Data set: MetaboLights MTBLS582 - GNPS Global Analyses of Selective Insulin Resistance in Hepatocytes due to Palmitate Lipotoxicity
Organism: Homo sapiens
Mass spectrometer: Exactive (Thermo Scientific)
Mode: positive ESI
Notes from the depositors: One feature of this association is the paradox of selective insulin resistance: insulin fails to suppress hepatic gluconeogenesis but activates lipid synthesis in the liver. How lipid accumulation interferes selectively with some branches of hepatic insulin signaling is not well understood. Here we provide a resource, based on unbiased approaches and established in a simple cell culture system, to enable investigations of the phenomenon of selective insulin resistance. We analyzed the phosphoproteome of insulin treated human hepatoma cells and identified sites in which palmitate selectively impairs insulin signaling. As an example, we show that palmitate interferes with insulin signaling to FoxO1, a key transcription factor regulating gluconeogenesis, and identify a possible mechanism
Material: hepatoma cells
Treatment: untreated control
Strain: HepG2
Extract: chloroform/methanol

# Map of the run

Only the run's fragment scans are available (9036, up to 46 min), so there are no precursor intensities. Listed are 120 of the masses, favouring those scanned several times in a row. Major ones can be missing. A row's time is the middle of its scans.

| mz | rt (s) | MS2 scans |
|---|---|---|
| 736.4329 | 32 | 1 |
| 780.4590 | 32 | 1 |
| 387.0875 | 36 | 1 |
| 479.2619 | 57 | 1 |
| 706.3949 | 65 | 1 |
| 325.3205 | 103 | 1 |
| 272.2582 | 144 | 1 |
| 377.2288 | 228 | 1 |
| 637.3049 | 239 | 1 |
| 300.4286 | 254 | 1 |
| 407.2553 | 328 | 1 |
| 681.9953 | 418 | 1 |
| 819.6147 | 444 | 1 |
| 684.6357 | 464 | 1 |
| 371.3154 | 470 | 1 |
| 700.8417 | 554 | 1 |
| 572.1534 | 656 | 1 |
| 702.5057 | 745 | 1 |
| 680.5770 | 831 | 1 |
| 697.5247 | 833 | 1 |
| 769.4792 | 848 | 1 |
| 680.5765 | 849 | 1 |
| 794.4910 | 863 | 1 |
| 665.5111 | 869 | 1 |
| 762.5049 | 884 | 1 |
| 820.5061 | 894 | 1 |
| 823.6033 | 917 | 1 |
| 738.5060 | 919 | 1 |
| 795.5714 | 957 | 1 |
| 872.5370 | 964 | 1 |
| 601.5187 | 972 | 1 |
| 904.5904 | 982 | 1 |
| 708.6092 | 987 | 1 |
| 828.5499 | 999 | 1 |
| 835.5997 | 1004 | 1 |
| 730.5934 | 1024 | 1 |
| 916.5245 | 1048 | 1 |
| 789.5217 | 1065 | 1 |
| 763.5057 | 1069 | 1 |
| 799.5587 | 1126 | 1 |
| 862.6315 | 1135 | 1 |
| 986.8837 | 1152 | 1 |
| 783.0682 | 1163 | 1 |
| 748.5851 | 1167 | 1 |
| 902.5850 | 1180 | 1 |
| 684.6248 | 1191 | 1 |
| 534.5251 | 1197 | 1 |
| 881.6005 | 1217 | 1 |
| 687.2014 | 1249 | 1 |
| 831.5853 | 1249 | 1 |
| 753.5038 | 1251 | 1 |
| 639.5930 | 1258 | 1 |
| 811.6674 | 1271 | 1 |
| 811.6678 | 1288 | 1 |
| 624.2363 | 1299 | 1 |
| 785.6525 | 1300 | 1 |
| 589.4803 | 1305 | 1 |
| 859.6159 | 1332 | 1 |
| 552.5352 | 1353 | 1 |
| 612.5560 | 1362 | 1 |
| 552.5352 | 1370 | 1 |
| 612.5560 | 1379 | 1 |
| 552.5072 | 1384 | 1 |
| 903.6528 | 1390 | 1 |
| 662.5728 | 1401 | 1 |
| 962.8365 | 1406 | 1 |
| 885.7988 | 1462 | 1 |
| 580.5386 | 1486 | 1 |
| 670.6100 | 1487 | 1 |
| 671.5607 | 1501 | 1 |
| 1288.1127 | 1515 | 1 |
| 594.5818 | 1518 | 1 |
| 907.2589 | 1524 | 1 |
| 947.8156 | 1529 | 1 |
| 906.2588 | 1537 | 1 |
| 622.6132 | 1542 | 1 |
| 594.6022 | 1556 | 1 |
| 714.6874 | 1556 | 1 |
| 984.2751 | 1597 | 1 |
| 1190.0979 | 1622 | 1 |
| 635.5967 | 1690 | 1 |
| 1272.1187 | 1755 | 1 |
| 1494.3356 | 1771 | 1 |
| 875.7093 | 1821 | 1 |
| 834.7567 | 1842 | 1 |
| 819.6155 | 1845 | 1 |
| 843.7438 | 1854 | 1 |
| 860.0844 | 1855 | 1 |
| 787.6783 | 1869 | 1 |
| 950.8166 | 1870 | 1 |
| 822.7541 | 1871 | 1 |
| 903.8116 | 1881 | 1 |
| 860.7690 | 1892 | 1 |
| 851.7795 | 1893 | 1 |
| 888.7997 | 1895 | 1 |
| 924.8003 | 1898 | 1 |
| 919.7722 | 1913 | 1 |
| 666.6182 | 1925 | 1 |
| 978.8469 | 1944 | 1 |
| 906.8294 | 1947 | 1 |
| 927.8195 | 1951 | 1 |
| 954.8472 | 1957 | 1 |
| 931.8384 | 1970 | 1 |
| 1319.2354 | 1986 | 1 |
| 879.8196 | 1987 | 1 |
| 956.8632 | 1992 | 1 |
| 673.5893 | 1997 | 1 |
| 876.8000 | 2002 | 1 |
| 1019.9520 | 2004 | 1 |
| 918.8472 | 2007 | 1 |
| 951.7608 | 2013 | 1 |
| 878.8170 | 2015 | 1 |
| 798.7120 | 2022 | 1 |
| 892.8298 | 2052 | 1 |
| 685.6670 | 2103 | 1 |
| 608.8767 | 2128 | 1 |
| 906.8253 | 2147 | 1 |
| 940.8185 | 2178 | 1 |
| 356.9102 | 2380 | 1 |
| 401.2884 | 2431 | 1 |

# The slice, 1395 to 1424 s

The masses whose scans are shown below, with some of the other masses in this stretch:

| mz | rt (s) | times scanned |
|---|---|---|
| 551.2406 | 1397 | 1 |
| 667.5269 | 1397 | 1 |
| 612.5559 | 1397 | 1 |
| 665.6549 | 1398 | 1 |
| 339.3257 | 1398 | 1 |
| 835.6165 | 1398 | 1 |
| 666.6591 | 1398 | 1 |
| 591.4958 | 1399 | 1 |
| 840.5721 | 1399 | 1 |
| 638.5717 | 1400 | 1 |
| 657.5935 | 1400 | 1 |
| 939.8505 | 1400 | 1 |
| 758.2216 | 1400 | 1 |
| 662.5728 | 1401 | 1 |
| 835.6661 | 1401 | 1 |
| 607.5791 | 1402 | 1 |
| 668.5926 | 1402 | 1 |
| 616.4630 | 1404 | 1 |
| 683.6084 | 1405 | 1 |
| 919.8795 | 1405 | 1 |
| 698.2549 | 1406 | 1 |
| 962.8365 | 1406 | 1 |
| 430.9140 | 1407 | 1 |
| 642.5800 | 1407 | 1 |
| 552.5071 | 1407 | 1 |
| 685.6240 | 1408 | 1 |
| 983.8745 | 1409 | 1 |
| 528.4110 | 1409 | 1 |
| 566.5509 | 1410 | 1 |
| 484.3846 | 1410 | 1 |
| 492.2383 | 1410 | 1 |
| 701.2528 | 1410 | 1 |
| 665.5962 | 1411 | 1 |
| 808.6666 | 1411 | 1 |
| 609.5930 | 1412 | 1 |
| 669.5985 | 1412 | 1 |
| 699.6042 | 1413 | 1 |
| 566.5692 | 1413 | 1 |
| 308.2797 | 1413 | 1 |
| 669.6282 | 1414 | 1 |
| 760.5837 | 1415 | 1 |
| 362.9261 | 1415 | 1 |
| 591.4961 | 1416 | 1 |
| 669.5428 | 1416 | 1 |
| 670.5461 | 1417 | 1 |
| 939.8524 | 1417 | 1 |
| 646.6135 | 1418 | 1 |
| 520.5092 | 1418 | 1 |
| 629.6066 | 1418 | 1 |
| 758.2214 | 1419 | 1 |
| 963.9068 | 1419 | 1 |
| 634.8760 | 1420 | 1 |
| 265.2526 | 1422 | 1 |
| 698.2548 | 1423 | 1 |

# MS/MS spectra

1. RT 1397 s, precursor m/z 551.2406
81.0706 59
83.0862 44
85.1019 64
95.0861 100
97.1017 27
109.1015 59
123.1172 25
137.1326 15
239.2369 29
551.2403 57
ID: By mass alone: 137.1326 C10H17+, 123.1172 C9H15+, 109.1015 C8H13+, 97.1017 C7H13+, 95.0861 C7H11+, 85.1019 C6H13+, 83.0862 C6H11+, 81.0706 C6H9+.

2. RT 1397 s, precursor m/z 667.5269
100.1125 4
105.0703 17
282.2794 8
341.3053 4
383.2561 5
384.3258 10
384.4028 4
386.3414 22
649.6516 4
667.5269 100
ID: Tentative composition C41H72NaO5+.
Peak assignments:
- 667.5269: C41H72NaO5+ precursor
- 383.2561: C23H36NaO3+
- 341.3053: C21H41O3+
- 105.0703: C8H9+

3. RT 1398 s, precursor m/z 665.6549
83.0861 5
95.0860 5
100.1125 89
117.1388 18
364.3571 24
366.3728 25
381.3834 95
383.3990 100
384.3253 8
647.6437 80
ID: Tentative composition C42H85N2O3+. This spectrum alone may not be enough to confirm it.

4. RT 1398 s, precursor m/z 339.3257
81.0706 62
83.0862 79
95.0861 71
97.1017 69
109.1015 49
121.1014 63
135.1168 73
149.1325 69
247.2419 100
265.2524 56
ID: Composition C22H43O2+; not identified further. Confidence 1.00. Class: Fatty Acyls.
Peak assignments:
- 149.1325: C11H17+
- 135.1168: C10H15+
- 121.1014: C9H13+
- 109.1015: C8H13+
- 97.1017: C7H13+
- 95.0861: C7H11+
- 83.0862: C6H11+
- 81.0706: C6H9+

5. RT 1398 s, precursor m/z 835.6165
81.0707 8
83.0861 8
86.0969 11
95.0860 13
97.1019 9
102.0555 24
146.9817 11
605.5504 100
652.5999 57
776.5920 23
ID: By mass alone: 102.0555 C4H8NO2+, 97.1019 C7H13+, 95.0860 C7H11+, 86.0969 C5H12N+, 83.0861 C6H11+.

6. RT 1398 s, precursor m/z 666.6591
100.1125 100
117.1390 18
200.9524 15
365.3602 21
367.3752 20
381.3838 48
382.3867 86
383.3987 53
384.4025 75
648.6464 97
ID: Tentative composition C42H85N2O3+. What was isolated is the M+1 isotope of that ion.

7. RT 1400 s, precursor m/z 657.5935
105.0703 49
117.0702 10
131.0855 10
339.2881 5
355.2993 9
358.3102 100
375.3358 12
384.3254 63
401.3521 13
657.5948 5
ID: Tentative composition C42H77N2O3+.

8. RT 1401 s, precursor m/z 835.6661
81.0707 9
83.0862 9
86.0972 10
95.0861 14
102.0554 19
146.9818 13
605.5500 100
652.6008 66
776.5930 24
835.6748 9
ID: Composition C47H93N2NaO6P+; not identified further.

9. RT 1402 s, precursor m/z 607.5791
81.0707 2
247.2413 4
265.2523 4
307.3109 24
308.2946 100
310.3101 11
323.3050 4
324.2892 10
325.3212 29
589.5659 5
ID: C38H75N2O3+; most likely C38H74N2O3 as [M+H]+. No structure assigned.

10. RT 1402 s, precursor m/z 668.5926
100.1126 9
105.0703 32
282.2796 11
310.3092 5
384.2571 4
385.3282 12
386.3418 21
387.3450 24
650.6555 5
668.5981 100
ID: By mass alone: 105.0703 C8H9+, 100.1126 C6H14N+.

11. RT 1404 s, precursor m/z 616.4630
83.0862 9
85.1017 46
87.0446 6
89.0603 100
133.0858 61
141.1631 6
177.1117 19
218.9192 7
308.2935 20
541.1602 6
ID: Tentatively CCCCCCCCCCOCCOCCOCCOCCOCCOCCOCCOCCOCCOCCO or a related isomer (C30H62O11, [M+NH4]+). Confidence 0.52. Class: Organooxygen compounds.
Peak assignments:
- 133.0858: C6H13O3+
- 89.0603: C4H9O2+
- 87.0446: C4H7O2+
- 85.1017: C6H13+
- 83.0862: C6H11+
Ranked candidates for C30H62O11 [M+NH4]+:
- CCCCCCCCCCOCCOCCOCCOCCOCCOCCOCCOCCOCCOCCO: 36%
- not listed: 64%

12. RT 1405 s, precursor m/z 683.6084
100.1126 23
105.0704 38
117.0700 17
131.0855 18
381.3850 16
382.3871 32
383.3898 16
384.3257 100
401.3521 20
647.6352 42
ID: Mass differences fit HCl to 647.6352. By mass alone: 131.0855 C10H11+, 117.0700 C9H9+, 105.0704 C8H9+, 100.1126 C6H14N+.

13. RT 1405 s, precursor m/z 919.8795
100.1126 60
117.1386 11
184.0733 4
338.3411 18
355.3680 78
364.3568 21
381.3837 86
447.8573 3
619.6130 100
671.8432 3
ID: By mass alone: 117.1386 C6H17N2+, 100.1126 C6H14N+.

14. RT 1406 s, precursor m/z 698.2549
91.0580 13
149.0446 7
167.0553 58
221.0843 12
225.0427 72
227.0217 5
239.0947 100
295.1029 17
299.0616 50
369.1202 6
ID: Reads as siloxane background ion. Confidence 0.95.

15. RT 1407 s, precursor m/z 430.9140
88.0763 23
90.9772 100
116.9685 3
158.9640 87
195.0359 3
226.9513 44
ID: Reads as salt cluster ion. Confidence 0.84.

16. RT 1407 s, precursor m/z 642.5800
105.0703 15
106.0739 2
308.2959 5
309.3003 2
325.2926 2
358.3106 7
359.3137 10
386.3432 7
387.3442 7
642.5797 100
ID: Composition C40H77NNaO3+; not identified further. Another ion of the same compound would help confirm this.

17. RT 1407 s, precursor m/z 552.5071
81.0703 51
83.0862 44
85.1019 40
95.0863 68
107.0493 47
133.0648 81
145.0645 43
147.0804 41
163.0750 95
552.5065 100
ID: Tentative composition C35H67O4+. What was isolated is the M+1 isotope of that ion. Confidence 0.52.

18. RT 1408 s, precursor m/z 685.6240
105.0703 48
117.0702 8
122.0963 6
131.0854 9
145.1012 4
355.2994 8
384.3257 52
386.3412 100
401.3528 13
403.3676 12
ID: Tentative composition C44H81N2O3+.

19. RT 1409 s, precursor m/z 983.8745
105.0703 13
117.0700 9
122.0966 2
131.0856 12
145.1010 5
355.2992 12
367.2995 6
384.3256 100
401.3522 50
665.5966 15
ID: By mass alone: 131.0856 C10H11+, 117.0700 C9H9+, 105.0703 C8H9+.

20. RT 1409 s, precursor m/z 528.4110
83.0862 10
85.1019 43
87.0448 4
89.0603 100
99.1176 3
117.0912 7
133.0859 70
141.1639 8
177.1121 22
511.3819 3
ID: Tentatively CCCCCCCCCCOCCOCCOCCOCCOCCOCCOCCOCCO or a related isomer (C26H54O9, [M+NH4]+). Confidence 0.52. Class: Organooxygen compounds.
Peak assignments:
- 177.1121: C8H17O4+
- 141.1639: C10H21+
- 133.0859: C6H13O3+
- 117.0912: C6H13O2+
- 89.0603: C4H9O2+
- 85.1019: C6H13+
- 83.0862: C6H11+
Ranked candidates for C26H54O9 [M+NH4]+:
- CCCCCCCCCCOCCOCCOCCOCCOCCOCCOCCOCCO: 47%
- CC(C)CCCCCCCOCCOCCOCCOCCOCCOCCOCCOCCO: 8%
- CCCCCC(CCC)COCCOCCOCCOCCOCCOCCOCCOCCO: 4%
- not listed: 41%

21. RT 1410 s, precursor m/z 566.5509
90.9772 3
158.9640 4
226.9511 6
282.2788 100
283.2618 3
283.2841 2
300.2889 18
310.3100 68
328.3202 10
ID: Tentative composition C36H72NO3+. This spectrum alone may not be enough to confirm it.

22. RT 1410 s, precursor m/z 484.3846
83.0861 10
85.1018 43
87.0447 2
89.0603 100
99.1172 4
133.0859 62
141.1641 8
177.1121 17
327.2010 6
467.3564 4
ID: Tentatively CCCCCCCCCCOCCOCCOCCOCCOCCOCCOCCO or a related isomer (C24H50O8, [M+NH4]+). Confidence 0.54. Class: Organooxygen compounds.
Peak assignments:
- 177.1121: C8H17O4+
- 141.1641: C10H21+
- 133.0859: C6H13O3+
- 99.1172: C7H15+
- 89.0603: C4H9O2+
- 85.1018: C6H13+
- 83.0861: C6H11+

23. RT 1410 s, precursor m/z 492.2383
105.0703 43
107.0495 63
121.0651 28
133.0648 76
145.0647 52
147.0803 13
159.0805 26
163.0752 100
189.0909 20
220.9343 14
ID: C29H34NO6+; most likely C29H30O6 as [M+NH4]+. No structure assigned. Confidence 0.99. Class: Benzene and substituted derivatives.
Peak assignments:
- 189.0909: C12H13O2+
- 163.0752: C10H11O2+
- 159.0805: C11H11O+
- 147.0803: C10H11O+
- 145.0647: C10H9O+
- 133.0648: C9H9O+
- 121.0651: C8H9O+
- 107.0495: C7H7O+
- 105.0703: C8H9+
Ranked candidates for C29H30O6 [M+NH4]+:
- c1ccc(OCC2CO2)c(Cc2cccc(Cc3ccccc3OCC3CO3)c2OCC2CO2)c1: 9%
- CC(c1ccc(OCC2CO2)cc1)(c1ccc(OCC2CO2)cc1)c1ccc(OCC2CO2)cc1: 6%
- c1cc(OCC2CO2)ccc1Cc1ccc(Cc2ccc(OCC3CO3)cc2)c(OCC2CO2)c1: 4%
- not listed: 81%

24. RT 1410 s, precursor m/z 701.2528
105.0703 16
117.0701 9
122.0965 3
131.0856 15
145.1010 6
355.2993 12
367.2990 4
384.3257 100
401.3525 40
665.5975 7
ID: By mass alone: 131.0856 C10H11+, 117.0701 C9H9+, 105.0703 C8H9+.

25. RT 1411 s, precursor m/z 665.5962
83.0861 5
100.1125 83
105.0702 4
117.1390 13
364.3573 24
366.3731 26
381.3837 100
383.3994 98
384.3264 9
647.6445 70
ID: By mass alone: 117.1390 C6H17N2+, 100.1125 C6H14N+, 83.0861 C6H11+.

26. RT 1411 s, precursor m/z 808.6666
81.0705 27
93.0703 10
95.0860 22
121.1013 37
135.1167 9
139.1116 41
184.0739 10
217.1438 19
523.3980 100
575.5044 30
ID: C48H90NO8+; most likely C48H86O8 as [M+NH4]+. No structure assigned. Confidence 0.92. Class: Glycerolipids.
Peak assignments:
- 575.5044: C37H67O4+
- 217.1438: C11H21O4+
- 139.1116: C9H15O+
- 135.1167: C10H15+
- 121.1013: C9H13+
- 95.0860: C7H11+
- 93.0703: C7H9+
- 81.0705: C6H9+
Ranked candidates for C48H86O8 [M+NH4]+:
- CCCCCCCCC=CCCCCCCC(=O)OCC(COC(=O)CCCCCCCCC(=O)OC)OC(=O)CCCCCCC=CCCCCCCCC (in silico): 6%
- CCCCCCCC=CCCCCCCCC(=O)OCC(COC(=O)CCCCCCCC=CCCCCCCC)OC(=O)CCCCCCCCC(=O)OC (in silico): 6%
- not listed: 88%

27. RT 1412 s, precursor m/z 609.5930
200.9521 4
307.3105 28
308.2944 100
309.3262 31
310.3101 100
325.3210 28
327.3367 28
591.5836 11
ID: Composition C38H77N2O3+; not identified further.

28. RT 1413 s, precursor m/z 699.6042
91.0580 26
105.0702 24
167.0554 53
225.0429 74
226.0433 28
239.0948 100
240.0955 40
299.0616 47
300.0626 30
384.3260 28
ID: By mass alone: 105.0702 C8H9+.

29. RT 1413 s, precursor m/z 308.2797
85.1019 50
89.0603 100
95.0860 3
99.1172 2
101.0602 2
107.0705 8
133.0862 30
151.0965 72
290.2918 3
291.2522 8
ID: Tentatively 2-[2-(2-decoxyethoxy)ethoxy]ethanol, CCCCCCCCCCOCCOCCOCCO or a related isomer (C16H34O4, [M+NH4]+). Confidence 0.52. Class: Organooxygen compounds.
Peak assignments:
- 151.0965: C6H15O4+
- 107.0705: C4H11O3+
- 85.1019: C6H13+
Ranked candidates for C16H34O4 [M+NH4]+:
- 2-[2-(2-decoxyethoxy)ethoxy]ethanol, CCCCCCCCCCOCCOCCOCCO: 34%
- 2-[2-[2-(8-methylnonoxy)ethoxy]ethoxy]ethanol, CC(C)CCCCCCCOCCOCCOCCO: 11%
- not listed: 55%

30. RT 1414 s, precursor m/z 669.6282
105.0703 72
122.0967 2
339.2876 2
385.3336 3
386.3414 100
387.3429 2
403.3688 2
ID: C44H81N2O2+; most likely C44H80N2O2 as [M+H]+. No structure assigned.

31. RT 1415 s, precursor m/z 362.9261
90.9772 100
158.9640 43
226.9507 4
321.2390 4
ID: Reads as salt cluster ion. Confidence 0.94.

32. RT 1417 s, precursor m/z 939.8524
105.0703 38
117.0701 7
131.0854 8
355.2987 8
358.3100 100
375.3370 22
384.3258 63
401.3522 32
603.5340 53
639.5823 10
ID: By mass alone: 117.0701 C9H9+, 105.0703 C8H9+.

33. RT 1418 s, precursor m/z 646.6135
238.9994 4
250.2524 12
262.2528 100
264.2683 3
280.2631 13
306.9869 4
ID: Composition C42H80NO3+; not identified further.

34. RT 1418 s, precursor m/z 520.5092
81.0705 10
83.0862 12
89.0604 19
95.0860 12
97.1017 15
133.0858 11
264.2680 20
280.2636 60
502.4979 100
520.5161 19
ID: Composition C34H66NO2+; not identified further.

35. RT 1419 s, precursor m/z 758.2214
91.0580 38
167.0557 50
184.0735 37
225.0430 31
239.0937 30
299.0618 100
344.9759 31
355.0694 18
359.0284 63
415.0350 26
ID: Reads as siloxane background ion. Confidence 0.95.

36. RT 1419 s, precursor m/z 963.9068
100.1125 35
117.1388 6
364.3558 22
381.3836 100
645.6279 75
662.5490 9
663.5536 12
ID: By mass alone: 117.1388 C6H17N2+, 100.1125 C6H14N+.

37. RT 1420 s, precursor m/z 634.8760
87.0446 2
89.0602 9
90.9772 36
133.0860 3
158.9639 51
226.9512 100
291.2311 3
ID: Reads as salt cluster ion. Confidence 0.80.

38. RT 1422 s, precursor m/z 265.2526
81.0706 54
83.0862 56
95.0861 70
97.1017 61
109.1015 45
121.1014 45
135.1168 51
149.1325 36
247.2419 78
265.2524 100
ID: Composition C18H33O+; not identified further. Confidence 1.00. Class: Fatty Acyls.
Peak assignments:
- 265.2524: C18H33O+ precursor
- 149.1325: C11H17+
- 135.1168: C10H15+
- 121.1014: C9H13+
- 109.1015: C8H13+
- 97.1017: C7H13+
- 95.0861: C7H11+
- 83.0862: C6H11+
- 81.0706: C6H9+

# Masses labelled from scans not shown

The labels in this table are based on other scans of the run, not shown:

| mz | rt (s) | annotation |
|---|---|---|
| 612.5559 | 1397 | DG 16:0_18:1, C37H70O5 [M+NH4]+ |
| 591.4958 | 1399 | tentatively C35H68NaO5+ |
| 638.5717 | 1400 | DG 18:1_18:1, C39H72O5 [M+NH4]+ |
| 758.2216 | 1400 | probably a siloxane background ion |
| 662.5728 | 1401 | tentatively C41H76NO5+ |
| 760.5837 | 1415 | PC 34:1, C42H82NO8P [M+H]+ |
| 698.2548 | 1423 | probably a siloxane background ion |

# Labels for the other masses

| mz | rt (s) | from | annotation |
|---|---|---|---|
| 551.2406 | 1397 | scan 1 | unknown |
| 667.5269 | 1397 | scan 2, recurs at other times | tentatively C41H72NaO5+ (perhaps background, or a peak's tail) |
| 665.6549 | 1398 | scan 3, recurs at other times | tentatively C42H85N2O3+ (perhaps background, or a peak's tail) |
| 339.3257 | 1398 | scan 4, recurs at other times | C22H43O2+ (perhaps background, or a peak's tail) |
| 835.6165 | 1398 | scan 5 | unknown |
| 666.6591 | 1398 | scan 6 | perhaps an isotope peak of C42H85N2O3+ |
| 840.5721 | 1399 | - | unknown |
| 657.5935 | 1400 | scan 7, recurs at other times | tentatively C42H77N2O3+ (perhaps background, or a peak's tail) |
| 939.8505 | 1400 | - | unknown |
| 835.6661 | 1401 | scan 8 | probably C47H93N2NaO6P+ |
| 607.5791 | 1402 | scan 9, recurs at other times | probably C38H74N2O3 [M+H]+ (perhaps background, or a peak's tail) |
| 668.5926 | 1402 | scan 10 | unknown |
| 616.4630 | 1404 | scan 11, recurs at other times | tentatively CCCCCCCCCCOCCOCCOCCOCCOCCOCCOCCOCCOCCOCCO or an isomer, C30H62O11 [M+NH4]+, usually a lab contaminant (perhaps background, or a peak's tail) |
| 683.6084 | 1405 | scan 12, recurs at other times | unknown (perhaps background, or a peak's tail) |
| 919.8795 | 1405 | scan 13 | unknown |
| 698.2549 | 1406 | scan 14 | probably a siloxane background ion |
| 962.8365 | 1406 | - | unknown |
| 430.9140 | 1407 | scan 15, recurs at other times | probably a salt cluster ion (perhaps background, or a peak's tail) |
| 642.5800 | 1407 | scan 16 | probably C40H77NNaO3+ |
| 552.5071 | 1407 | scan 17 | perhaps an isotope peak of C35H67O4+ |
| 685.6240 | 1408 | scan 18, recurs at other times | tentatively C44H81N2O3+ (perhaps background, or a peak's tail) |
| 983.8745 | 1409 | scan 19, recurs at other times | unknown (perhaps background, or a peak's tail) |
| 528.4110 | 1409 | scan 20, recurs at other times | tentatively CCCCCCCCCCOCCOCCOCCOCCOCCOCCOCCOCCO or an isomer, C26H54O9 [M+NH4]+, usually a lab contaminant (perhaps background, or a peak's tail) |
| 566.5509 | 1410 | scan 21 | tentatively C36H72NO3+ |
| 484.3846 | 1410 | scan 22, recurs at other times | tentatively CCCCCCCCCCOCCOCCOCCOCCOCCOCCOCCO or an isomer, C24H50O8 [M+NH4]+, usually a lab contaminant (perhaps background, or a peak's tail) |
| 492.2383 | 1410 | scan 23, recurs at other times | probably C29H30O6 [M+NH4]+ (perhaps background, or a peak's tail) |
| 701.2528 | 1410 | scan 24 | unknown |
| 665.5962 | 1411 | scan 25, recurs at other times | unknown (perhaps background, or a peak's tail) |
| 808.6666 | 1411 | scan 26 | probably C48H86O8 [M+NH4]+ |
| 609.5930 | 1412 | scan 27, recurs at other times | probably C38H77N2O3+ (perhaps background, or a peak's tail) |
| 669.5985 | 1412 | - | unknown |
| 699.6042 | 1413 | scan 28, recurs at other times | unknown (perhaps background, or a peak's tail) |
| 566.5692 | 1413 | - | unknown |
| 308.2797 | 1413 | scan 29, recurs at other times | tentatively 2-[2-(2-decoxyethoxy)ethoxy]ethanol or an isomer, C16H34O4 [M+NH4]+, usually a lab contaminant (perhaps background, or a peak's tail) |
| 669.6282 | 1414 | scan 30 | probably C44H80N2O2 [M+H]+ |
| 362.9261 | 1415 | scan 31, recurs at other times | probably a salt cluster ion (perhaps background, or a peak's tail) |
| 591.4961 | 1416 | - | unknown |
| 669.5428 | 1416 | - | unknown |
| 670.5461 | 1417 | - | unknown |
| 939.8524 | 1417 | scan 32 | unknown |
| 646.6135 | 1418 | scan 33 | probably C42H80NO3+ |
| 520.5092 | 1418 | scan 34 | probably C34H66NO2+ |
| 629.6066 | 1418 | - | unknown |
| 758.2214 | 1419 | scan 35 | probably a siloxane background ion |
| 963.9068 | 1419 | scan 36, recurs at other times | unknown (perhaps background, or a peak's tail) |
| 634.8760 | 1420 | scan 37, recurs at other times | probably a salt cluster ion (perhaps background, or a peak's tail) |
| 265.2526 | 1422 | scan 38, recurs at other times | C18H33O+ (perhaps background, or a peak's tail) |